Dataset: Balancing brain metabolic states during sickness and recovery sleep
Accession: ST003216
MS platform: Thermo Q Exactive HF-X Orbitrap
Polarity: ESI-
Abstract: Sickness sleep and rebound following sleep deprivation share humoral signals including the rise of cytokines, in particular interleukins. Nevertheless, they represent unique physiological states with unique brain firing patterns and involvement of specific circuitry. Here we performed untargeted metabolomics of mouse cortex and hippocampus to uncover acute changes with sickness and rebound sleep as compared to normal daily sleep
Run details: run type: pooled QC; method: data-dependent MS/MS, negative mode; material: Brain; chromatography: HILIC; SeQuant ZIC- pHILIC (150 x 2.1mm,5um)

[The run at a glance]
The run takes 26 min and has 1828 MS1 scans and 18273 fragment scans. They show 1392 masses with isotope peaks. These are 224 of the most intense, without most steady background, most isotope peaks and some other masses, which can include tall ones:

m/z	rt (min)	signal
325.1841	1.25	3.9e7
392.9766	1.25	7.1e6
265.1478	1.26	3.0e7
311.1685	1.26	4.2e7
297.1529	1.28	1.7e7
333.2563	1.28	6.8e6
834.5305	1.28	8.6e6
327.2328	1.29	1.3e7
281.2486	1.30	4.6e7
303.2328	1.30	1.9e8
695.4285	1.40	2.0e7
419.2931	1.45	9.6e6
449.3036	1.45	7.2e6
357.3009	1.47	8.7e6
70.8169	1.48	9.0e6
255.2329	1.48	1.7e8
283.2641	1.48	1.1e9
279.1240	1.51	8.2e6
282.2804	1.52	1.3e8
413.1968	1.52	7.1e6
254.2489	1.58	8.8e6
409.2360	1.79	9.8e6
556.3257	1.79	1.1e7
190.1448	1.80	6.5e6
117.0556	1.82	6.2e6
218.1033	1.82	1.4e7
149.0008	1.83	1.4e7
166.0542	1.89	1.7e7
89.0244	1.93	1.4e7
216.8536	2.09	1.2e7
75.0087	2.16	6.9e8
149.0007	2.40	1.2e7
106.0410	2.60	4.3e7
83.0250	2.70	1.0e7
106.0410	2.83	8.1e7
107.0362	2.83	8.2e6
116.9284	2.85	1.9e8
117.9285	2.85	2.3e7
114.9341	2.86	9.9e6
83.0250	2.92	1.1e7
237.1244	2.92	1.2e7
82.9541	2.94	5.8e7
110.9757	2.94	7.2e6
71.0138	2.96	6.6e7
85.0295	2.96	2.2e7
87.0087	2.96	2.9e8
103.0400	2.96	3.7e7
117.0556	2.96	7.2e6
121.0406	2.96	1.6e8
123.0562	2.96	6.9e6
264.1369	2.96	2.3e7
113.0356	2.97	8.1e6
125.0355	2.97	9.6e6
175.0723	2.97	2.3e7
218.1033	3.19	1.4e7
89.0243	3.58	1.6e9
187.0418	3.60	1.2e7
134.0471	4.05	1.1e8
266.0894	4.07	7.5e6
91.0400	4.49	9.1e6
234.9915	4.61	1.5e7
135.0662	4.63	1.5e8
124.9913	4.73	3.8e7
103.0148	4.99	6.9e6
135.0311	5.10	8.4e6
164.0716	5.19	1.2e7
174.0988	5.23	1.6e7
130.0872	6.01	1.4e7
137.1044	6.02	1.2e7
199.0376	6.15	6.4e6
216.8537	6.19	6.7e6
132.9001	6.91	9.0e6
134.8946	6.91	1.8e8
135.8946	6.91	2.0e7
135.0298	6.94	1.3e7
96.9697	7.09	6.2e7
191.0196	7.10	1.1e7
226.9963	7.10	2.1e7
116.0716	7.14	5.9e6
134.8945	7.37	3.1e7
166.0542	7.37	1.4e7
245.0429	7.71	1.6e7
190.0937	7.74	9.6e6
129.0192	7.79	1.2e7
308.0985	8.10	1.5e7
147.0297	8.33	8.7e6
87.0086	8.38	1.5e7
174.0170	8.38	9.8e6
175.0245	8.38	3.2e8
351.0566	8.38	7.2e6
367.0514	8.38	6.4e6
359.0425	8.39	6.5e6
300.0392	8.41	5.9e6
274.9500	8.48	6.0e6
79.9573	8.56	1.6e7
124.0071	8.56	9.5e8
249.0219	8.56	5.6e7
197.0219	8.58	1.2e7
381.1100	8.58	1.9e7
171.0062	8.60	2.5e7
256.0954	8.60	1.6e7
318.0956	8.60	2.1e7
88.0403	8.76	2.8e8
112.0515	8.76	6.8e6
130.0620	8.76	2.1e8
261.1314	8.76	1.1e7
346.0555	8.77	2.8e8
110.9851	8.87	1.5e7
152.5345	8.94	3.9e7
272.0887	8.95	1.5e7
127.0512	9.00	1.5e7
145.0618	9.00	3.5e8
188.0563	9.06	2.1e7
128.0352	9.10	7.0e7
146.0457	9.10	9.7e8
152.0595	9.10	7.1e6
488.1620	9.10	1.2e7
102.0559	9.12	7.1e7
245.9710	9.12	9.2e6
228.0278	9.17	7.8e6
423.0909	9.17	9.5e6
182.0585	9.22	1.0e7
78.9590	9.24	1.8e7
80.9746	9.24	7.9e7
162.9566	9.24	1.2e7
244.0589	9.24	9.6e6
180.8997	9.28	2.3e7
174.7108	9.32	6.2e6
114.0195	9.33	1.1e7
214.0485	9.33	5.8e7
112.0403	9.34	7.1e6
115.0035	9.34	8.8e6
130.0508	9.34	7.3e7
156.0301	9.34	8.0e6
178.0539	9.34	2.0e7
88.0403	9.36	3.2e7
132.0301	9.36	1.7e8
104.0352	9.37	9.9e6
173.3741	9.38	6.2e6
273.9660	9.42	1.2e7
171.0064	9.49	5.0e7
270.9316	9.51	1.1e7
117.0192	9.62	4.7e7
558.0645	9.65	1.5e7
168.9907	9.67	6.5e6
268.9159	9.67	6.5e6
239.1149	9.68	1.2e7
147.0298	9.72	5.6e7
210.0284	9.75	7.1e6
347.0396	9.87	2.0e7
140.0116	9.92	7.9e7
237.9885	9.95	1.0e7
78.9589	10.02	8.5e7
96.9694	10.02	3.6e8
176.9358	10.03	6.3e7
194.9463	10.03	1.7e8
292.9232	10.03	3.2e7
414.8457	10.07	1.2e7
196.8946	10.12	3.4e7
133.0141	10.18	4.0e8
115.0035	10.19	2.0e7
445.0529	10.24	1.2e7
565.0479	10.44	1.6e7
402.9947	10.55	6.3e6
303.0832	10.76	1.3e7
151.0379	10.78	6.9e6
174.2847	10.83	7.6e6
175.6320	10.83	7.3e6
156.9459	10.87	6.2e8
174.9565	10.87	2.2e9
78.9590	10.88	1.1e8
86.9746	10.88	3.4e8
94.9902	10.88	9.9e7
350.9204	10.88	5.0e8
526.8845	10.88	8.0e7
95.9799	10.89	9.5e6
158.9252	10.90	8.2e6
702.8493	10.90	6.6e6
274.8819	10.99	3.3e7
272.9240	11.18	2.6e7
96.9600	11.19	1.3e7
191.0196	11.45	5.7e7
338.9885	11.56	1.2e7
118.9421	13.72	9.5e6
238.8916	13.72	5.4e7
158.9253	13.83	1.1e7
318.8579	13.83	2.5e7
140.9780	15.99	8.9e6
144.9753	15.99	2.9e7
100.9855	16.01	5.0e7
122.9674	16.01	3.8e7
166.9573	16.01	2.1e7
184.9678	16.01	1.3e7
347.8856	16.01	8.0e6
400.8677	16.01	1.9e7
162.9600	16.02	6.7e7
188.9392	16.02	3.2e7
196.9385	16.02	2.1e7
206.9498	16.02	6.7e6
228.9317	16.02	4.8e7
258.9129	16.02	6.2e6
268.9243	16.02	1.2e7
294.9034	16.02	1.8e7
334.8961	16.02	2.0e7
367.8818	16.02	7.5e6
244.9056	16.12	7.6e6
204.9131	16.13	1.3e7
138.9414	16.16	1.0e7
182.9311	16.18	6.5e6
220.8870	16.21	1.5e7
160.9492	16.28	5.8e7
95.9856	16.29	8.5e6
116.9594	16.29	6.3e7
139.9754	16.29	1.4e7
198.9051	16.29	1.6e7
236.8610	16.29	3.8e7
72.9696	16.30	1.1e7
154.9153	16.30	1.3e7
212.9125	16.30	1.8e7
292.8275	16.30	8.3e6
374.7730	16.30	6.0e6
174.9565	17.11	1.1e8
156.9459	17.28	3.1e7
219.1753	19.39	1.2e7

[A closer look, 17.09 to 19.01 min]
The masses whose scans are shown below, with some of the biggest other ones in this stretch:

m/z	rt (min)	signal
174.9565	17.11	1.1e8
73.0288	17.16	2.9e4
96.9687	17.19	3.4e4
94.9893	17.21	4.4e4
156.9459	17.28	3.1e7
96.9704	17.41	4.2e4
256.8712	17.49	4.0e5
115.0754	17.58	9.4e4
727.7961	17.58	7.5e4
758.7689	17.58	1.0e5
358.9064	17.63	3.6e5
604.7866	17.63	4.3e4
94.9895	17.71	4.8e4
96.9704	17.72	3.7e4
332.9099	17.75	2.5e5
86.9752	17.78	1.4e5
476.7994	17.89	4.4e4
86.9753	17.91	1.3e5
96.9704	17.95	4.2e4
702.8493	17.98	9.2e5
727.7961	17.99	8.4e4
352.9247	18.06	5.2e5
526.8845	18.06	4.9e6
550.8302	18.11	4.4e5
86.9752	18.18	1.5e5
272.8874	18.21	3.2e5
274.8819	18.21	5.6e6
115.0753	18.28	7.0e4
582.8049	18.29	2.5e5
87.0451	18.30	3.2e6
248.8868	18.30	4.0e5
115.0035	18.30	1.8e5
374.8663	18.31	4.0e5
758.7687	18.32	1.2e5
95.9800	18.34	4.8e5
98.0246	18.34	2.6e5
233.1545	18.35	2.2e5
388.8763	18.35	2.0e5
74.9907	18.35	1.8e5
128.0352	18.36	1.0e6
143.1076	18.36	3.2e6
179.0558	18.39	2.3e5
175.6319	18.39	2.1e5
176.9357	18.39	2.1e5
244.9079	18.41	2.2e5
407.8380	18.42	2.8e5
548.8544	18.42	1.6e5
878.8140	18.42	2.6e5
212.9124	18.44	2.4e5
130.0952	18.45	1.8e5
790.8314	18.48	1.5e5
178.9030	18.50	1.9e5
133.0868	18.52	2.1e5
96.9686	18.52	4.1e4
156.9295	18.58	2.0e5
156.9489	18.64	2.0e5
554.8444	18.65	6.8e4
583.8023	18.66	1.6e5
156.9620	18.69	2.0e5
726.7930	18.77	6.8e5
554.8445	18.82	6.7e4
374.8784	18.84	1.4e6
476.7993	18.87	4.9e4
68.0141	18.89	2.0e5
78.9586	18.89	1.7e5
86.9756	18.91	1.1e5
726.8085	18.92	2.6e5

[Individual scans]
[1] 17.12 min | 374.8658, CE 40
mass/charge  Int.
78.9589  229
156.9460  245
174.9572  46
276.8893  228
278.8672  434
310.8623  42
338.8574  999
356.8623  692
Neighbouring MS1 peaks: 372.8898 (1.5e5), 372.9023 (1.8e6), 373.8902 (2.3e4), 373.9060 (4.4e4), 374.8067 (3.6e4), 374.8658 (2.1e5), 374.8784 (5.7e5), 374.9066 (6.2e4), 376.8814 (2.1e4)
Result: Likely inorganic or metal-containing ion. Confidence 0.80. The spectrum may be mixed.

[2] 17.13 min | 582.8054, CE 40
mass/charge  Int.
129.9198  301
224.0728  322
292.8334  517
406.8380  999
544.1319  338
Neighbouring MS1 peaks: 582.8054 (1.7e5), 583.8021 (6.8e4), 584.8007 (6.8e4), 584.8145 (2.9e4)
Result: Likely inorganic or metal-containing ion. Confidence 0.65.

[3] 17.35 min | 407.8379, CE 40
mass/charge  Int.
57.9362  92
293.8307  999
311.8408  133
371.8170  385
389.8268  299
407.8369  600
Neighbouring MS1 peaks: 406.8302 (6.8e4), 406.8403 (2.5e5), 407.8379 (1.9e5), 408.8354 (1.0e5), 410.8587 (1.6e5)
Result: Likely inorganic or metal-containing ion. Confidence 0.80.

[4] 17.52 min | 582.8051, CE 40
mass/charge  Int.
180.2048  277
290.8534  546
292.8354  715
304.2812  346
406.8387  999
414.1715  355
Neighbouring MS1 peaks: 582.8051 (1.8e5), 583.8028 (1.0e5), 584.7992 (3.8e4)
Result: Likely inorganic or metal-containing ion. Confidence 0.80.

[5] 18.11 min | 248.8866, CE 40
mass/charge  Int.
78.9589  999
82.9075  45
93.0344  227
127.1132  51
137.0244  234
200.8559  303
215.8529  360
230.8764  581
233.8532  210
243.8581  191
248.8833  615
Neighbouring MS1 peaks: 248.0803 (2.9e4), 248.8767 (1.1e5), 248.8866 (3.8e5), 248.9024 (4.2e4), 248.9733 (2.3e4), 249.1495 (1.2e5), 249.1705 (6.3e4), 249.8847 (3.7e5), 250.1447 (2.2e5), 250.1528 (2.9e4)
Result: Likely inorganic or metal-containing ion. Confidence 0.80.

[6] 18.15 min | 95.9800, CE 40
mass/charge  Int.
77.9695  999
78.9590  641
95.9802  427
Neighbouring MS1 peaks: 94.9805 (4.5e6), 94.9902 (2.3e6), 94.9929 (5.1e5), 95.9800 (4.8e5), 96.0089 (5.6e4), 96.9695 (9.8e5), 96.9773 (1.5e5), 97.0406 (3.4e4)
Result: Likely inorganic or metal-containing ion. Confidence 0.65.

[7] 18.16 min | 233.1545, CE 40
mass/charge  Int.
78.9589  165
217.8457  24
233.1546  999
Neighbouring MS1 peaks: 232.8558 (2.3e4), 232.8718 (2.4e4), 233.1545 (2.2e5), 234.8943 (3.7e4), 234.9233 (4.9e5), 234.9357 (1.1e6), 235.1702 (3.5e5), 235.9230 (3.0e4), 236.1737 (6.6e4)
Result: Ion formula C15H21O2-; adduct and structure open. A better scan would help confirm this.

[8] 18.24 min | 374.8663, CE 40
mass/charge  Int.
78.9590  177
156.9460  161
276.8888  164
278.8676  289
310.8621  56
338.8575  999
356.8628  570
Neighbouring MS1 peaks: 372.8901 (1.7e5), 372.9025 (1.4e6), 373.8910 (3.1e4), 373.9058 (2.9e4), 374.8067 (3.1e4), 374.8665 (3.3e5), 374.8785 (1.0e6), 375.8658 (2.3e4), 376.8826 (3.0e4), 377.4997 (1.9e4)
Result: Likely inorganic or metal-containing ion. Confidence 0.80. The spectrum may be mixed.

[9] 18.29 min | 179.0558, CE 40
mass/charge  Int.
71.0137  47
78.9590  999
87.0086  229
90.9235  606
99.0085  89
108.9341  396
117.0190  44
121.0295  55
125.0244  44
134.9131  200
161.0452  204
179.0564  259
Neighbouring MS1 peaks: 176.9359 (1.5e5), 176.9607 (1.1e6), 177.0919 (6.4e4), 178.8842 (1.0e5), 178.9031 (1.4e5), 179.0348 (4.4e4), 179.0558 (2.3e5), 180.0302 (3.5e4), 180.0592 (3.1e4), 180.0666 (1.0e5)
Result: Ion formula C6H11O6-; adduct and structure open. Much of the strong signal is not assigned to this ion. The spectrum may be mixed.

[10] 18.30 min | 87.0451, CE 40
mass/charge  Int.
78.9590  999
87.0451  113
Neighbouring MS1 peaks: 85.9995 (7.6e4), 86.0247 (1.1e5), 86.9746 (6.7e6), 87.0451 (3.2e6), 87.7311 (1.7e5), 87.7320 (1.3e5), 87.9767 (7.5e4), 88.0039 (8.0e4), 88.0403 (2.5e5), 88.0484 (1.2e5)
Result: Tentative composition C4H7O2-. Much of the strong signal is not assigned to this ion. The spectrum may be mixed.

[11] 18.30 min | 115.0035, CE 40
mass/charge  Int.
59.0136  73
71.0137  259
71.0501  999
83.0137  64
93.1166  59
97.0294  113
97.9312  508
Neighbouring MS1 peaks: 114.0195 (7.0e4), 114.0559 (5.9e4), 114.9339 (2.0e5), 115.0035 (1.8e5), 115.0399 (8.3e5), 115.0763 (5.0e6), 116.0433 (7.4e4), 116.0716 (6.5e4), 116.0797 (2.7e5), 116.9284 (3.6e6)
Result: Ion formula C4H3O4-; adduct and structure open. The spectrum may be mixed.

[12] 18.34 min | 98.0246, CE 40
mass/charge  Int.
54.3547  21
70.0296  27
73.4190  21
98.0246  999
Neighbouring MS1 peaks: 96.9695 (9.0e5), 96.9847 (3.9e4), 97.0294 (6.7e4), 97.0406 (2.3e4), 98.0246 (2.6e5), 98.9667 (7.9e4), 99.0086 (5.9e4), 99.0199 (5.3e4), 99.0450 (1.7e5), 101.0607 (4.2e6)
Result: Ion formula C4H4NO2-; adduct and structure open. A better scan would help confirm this.

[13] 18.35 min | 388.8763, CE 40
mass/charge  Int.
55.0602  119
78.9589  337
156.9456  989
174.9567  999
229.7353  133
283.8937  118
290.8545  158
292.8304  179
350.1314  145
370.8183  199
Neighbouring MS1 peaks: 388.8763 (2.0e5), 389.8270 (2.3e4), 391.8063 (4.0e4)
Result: Likely inorganic or metal-containing ion. Confidence 0.80.

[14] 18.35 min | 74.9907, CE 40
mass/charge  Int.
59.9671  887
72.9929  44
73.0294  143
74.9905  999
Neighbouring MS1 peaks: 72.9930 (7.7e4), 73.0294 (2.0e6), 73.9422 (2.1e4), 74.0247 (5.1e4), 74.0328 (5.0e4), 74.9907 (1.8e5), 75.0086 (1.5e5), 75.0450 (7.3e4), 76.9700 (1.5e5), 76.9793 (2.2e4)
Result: Ion C2H3OS-, likely [M-H]- of C2H4OS; structure open. Confidence 0.88. The spectrum may be mixed.
Candidates for C2H4OS [M-H]-, with the chance of each:
- Thioacetic acid, CC(=O)S, p=0.55
- other, p=0.45

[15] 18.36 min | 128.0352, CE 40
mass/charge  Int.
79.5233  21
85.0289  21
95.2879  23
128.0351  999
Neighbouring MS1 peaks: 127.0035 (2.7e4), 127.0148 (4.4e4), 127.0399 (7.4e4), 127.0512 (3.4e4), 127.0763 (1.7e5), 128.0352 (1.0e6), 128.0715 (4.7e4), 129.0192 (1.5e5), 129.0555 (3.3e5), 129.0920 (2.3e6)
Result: Ion formula C5H6NO3-; adduct and structure open. A better scan would help confirm this.

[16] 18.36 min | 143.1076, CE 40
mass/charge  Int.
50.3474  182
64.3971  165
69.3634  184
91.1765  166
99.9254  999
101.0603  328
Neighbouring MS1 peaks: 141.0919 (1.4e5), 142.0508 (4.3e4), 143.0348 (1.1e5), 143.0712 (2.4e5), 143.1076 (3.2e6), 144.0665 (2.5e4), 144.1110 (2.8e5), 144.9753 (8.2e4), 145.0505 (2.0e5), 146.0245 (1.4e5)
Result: Ion C8H15O2-, likely [M-H]- of C8H16O2; structure open. Much of the strong signal is not assigned to this ion.

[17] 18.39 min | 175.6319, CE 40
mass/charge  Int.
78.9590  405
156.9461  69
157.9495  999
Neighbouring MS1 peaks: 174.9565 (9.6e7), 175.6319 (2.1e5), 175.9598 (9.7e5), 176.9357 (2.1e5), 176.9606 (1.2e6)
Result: Likely inorganic or metal-containing ion. Confidence 0.80. The spectrum may be mixed.

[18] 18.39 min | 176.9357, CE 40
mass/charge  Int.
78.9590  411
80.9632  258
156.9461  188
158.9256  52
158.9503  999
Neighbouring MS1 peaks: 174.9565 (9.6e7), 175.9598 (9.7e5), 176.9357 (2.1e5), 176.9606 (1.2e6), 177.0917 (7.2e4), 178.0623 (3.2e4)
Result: Likely inorganic or metal-containing ion. Confidence 0.80. The spectrum may be mixed.

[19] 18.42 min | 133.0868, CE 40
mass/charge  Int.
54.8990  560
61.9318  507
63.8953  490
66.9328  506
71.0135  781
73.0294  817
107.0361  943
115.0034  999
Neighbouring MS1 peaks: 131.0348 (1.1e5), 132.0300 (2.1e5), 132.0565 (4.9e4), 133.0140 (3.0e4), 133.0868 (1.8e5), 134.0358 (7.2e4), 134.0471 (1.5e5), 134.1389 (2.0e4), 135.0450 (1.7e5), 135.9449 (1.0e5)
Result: Tentative composition C6H13O3-. Much of the strong signal is not assigned to this ion.

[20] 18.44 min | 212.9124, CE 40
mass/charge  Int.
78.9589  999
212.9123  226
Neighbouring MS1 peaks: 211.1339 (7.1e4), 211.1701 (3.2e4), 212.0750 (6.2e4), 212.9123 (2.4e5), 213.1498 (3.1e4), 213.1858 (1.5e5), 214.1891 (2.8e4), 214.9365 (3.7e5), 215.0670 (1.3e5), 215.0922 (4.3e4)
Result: Likely inorganic or metal-containing ion. Confidence 0.65.

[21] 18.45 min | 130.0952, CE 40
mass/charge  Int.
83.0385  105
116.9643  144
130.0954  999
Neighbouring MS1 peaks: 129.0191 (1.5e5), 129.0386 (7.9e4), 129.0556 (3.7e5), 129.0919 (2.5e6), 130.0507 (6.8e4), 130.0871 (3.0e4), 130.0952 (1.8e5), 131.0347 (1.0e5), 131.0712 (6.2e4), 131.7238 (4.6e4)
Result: Tentative composition C7H13O2-. The selected precursor is its M+1 isotope peak.

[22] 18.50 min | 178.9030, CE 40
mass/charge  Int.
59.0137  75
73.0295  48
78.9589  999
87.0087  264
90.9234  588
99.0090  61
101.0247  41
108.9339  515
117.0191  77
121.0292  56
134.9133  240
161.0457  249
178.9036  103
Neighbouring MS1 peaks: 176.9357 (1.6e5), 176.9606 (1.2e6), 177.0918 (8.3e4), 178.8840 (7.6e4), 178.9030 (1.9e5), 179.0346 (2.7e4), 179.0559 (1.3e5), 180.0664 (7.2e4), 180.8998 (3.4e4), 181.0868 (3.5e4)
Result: No annotation. The spectrum may be mixed.

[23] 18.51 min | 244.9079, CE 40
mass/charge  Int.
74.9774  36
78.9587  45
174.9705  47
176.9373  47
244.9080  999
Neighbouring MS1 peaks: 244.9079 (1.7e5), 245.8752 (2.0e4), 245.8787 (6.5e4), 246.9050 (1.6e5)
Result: Tentative composition C8Cl3N2O-.

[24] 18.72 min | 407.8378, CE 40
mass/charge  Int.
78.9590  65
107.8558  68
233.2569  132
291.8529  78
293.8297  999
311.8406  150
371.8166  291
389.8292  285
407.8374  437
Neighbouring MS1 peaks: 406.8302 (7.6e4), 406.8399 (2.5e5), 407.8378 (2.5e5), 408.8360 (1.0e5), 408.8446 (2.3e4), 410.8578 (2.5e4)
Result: Likely inorganic or metal-containing ion. Confidence 0.80.

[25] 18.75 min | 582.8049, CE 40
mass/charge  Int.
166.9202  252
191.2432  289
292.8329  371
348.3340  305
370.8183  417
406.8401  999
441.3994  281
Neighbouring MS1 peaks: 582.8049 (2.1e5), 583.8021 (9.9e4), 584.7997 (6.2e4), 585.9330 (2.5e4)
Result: Likely inorganic or metal-containing ion. Confidence 0.80.

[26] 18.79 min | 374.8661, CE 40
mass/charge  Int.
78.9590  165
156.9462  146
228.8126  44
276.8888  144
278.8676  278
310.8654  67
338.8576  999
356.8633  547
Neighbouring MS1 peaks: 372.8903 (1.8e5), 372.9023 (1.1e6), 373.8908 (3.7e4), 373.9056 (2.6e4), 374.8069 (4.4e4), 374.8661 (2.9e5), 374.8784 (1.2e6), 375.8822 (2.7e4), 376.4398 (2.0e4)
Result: Likely inorganic or metal-containing ion. Confidence 0.80. The spectrum may be mixed.

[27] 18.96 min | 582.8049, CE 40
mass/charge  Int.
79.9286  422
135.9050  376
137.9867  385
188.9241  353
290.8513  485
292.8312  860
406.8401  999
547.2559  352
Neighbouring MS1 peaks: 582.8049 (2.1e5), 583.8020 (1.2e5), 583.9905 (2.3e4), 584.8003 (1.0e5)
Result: Likely inorganic or metal-containing ion. Confidence 0.65.

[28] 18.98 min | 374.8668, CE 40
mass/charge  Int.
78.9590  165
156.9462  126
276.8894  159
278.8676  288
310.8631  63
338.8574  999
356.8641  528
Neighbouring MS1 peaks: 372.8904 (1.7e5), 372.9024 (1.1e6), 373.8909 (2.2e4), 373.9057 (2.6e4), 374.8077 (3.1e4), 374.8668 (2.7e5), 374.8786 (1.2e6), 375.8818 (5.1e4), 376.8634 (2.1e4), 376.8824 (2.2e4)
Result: Likely inorganic or metal-containing ion. Confidence 0.80. The spectrum may be mixed.

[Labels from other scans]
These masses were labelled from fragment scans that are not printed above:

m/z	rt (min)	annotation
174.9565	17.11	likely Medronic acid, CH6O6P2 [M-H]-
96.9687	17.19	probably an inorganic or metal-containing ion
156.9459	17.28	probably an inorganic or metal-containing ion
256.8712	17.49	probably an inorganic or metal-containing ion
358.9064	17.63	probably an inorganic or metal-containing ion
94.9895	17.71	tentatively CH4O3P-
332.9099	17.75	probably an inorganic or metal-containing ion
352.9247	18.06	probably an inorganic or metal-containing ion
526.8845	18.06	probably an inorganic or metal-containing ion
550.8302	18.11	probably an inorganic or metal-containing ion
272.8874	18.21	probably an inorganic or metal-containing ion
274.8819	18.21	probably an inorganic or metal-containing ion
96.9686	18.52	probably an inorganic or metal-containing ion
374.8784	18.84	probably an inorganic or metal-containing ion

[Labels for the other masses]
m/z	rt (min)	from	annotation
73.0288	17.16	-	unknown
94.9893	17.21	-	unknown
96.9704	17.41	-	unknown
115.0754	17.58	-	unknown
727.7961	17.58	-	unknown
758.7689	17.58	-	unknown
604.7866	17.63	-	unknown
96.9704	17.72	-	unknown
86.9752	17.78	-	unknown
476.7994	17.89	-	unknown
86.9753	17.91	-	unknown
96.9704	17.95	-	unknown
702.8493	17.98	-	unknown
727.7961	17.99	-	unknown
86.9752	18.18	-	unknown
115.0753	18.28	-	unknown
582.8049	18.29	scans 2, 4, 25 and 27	probably an inorganic or metal-containing ion
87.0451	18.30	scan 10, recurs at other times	tentatively C4H7O2- (the spectrum may be mixed) (perhaps background, or a peak's tail)
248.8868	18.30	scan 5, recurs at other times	probably an inorganic or metal-containing ion (perhaps background, or a peak's tail)
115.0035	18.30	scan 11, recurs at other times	probably C4H3O4- (the spectrum may be mixed) (perhaps background, or a peak's tail)
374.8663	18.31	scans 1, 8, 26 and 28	probably an inorganic or metal-containing ion
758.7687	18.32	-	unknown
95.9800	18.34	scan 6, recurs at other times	probably an inorganic or metal-containing ion (perhaps background, or a peak's tail)
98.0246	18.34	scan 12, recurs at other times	probably C4H4NO2- (perhaps background, or a peak's tail)
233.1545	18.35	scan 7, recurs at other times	probably C15H21O2- (perhaps background, or a peak's tail)
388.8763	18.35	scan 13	probably an inorganic or metal-containing ion
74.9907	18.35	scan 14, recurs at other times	probably C2H4OS [M-H]- (the spectrum may be mixed) (perhaps background, or a peak's tail)
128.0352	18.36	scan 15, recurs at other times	probably C5H6NO3- (perhaps background, or a peak's tail)
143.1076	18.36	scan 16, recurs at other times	probably C8H16O2 [M-H]- (the spectrum may be mixed) (perhaps background, or a peak's tail)
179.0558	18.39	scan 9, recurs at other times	probably C6H11O6- (the spectrum may be mixed) (perhaps background, or a peak's tail)
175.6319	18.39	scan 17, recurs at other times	probably an inorganic or metal-containing ion (perhaps background, or a peak's tail)
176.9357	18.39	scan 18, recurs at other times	probably an inorganic or metal-containing ion (perhaps background, or a peak's tail)
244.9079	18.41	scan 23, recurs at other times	tentatively C8Cl3N2O- (perhaps background, or a peak's tail)
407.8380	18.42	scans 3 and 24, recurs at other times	probably an inorganic or metal-containing ion (perhaps background, or a peak's tail)
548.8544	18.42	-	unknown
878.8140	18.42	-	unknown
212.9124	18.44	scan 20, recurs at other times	probably an inorganic or metal-containing ion (perhaps background, or a peak's tail)
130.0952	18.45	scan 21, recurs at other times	perhaps an isotope peak of C7H13O2- (perhaps background, or a peak's tail)
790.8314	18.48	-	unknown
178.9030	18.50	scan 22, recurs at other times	unknown (perhaps background, or a peak's tail)
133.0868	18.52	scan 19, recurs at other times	tentatively C6H13O3- (the spectrum may be mixed) (perhaps background, or a peak's tail)
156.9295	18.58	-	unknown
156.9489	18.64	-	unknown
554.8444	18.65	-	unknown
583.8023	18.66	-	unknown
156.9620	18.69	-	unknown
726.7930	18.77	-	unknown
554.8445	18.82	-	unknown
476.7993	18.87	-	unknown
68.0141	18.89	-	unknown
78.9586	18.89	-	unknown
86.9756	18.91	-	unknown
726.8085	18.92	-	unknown